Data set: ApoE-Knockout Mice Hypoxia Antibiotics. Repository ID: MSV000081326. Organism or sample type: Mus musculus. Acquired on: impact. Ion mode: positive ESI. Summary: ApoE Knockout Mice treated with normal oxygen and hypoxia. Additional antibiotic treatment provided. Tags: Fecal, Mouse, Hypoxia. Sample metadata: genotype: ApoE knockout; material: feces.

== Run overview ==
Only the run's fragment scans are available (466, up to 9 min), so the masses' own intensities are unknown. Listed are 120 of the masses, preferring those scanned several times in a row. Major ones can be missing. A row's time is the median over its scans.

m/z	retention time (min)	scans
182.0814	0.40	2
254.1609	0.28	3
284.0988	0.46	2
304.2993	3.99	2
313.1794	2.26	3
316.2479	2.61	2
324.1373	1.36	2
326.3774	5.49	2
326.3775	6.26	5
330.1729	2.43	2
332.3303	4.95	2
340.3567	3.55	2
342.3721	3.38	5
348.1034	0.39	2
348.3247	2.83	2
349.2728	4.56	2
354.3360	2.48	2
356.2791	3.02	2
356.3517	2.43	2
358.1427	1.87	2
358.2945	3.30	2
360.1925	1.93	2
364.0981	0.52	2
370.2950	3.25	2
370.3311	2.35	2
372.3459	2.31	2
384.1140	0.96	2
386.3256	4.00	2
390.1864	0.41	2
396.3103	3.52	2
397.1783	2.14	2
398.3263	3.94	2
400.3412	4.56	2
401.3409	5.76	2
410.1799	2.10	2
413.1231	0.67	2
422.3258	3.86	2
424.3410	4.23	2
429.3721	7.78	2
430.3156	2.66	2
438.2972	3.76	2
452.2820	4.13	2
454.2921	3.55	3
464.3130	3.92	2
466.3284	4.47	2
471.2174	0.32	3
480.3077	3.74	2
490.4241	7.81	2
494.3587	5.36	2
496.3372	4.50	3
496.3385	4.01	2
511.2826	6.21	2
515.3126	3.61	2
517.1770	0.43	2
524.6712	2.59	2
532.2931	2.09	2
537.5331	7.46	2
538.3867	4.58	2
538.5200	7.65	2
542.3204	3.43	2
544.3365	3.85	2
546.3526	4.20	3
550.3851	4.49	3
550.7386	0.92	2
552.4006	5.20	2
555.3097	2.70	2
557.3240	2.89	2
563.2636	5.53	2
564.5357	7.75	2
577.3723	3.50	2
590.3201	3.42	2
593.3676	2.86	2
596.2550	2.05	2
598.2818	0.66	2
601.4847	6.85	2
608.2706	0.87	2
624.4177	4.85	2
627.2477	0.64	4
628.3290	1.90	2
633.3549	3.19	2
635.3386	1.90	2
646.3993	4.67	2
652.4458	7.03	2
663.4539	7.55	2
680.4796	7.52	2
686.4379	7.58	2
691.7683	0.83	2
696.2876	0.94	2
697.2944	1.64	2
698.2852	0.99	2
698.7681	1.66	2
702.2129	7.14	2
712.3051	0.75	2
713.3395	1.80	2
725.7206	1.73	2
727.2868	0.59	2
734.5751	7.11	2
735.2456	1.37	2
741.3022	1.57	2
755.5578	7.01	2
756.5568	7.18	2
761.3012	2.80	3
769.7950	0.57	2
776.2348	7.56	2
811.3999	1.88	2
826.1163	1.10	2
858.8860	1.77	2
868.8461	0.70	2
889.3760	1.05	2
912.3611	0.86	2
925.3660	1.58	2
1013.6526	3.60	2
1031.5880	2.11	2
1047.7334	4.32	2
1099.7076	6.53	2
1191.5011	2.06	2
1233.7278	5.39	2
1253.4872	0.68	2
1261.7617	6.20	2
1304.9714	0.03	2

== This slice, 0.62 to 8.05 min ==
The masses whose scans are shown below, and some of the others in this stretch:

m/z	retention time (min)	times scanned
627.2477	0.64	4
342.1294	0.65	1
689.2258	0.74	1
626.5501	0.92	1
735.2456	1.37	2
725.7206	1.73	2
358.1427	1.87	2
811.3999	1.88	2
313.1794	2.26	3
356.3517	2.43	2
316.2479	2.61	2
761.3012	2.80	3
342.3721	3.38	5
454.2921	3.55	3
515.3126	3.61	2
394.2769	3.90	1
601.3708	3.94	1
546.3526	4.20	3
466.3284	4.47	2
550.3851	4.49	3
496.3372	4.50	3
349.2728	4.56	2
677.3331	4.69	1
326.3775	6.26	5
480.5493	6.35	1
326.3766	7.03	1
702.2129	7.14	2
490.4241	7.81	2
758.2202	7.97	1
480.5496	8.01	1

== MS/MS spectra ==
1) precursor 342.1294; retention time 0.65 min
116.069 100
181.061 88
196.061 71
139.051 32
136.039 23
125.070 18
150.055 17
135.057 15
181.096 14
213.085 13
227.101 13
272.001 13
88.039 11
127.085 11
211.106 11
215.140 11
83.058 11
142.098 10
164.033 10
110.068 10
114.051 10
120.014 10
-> Best ion formula, uncertain: C14H20N3O7+. A better scan would help confirm this.

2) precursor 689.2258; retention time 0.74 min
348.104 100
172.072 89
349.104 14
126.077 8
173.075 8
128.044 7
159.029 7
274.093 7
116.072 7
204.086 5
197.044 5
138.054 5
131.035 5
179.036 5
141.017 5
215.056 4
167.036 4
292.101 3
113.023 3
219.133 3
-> Best ion formula, uncertain: C25H41N2O20+. A better scan would help confirm this.

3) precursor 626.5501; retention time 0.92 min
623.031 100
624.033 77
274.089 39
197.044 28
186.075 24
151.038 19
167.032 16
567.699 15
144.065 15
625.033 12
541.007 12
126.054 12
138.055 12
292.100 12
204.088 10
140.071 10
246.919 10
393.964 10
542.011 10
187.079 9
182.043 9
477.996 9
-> Small ions: 144.065 C6H10NO3+, 138.055 C7H8NO2+. No formula scored well. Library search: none.

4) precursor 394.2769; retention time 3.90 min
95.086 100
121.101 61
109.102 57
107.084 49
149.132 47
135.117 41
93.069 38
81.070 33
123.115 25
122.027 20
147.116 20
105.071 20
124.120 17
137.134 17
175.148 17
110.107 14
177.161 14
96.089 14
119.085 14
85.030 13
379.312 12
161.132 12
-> Tentatively S-geranylgeranyl-cysteine, CC(C)=CCCC(C)=CCCC(C)=CCCC(C)=CCSCC(N)C(=O)O (C23H39NO2S, [M+H]+). Likely class: Prenol lipids.
Candidates for C23H39NO2S [M+H]+, with the chance of each: S-geranylgeranyl-cysteine, CC(C)=CCCC(C)=CCCC(C)=CCCC(C)=CCSCC(N)C(=O)O (54%) | CC(C)=CCCC(C)=CCC(C=C(C)CCC=C(C)C)SCC(N)C(=O)O (6%) | CC(C)=CCCC(C)=CCCC(C)=CCCC(C)=CCNC(CS)C(=O)O (5%) | CC(C)=CCCC(C)=CCCC(C)=CCCC(C)=CCOC(=O)C(N)CS (3%) | something else (32%)
Annotated peaks: m/z 81.070 C6H9+ | m/z 93.069 C7H9+ | m/z 95.086 C7H11+ | m/z 105.071 C8H9+ | m/z 107.084 C8H11+ | m/z 109.102 C8H13+ | m/z 119.085 C9H11+ | m/z 121.101 C9H13+ | m/z 122.027 C3H8NO2S+ | m/z 135.117 C10H15+ | m/z 147.116 C11H15+ | m/z 149.132 C11H17+ | m/z 161.132 C12H17+ | m/z 175.148 C13H19+

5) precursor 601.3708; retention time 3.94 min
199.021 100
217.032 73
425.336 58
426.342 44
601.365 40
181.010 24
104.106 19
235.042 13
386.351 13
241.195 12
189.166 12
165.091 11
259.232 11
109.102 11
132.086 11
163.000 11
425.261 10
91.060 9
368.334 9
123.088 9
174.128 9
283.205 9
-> C33H54NaO8+; most likely C33H54O8 as [M+Na]+. No structure assigned. Likely class: Steroids and steroid derivatives.
Annotated peaks: m/z 163.000 C6H4NaO4+ | m/z 165.091 C10H13O2+ | m/z 181.010 C6H6NaO5+ | m/z 199.021 C6H8NaO6+ | m/z 217.032 C6H10NaO7+ | m/z 235.042 C6H12NaO8+ | m/z 241.195 C18H25+ | m/z 283.205 C20H27O+ | m/z 425.336 C27H46NaO2+ | m/z 601.365 C33H54NaO8+ (precursor)

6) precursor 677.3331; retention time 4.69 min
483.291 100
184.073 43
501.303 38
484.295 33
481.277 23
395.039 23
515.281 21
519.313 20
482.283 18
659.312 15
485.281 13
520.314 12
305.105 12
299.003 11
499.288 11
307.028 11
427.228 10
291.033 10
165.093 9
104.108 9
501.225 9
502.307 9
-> Precursor loses C6H10O5 to 515.281, C6H8O6 to 501.303. No formula scored well. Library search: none.

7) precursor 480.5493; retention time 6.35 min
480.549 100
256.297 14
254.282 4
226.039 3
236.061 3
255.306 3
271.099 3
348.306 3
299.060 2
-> Best ion formula, uncertain: C33H70N+.

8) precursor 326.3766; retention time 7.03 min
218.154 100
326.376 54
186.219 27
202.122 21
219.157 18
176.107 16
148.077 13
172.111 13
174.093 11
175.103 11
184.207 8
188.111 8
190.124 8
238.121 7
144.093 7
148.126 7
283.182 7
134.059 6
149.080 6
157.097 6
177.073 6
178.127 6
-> Best ion formula, uncertain: C22H48N+. A better scan would help confirm this. Some main peaks are unassigned, so the spectrum may be mixed.

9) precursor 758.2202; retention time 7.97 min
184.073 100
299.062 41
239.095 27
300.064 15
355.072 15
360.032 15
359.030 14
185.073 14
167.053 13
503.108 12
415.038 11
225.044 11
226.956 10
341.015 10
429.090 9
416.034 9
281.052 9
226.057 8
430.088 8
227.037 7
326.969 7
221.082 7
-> Reads as siloxane background ion.

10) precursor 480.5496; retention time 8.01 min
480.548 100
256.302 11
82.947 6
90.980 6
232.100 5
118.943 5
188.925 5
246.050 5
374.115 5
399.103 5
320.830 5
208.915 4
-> Best ion formula, uncertain: C33H70N+. A better scan would help confirm this.

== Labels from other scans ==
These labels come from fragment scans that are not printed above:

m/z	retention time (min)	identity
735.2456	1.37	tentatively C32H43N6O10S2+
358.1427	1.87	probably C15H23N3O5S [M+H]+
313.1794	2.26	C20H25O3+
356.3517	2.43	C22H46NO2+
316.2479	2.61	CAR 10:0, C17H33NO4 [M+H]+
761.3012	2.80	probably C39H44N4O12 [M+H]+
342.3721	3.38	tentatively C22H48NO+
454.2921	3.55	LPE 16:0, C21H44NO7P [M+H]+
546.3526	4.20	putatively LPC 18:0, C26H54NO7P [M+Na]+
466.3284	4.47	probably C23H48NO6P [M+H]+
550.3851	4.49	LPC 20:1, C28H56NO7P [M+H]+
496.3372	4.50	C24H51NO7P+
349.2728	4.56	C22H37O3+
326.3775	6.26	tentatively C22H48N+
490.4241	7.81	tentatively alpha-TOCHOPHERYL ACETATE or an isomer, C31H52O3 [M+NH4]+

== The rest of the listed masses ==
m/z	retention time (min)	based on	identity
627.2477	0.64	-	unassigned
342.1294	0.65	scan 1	tentatively C14H20N3O7+
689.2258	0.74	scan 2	tentatively C25H41N2O20+
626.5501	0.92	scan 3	unassigned
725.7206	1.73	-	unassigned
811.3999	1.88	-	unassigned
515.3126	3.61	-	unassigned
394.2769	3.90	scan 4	tentatively S-geranylgeranyl-cysteine, C23H39NO2S [M+H]+
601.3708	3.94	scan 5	probably C33H54O8 [M+Na]+
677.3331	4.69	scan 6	unassigned
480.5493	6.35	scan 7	tentatively C33H70N+
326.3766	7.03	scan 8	tentatively C22H48N+ (the spectrum may be mixed)
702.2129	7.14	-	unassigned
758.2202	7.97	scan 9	probably a siloxane background ion
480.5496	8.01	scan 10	tentatively C33H70N+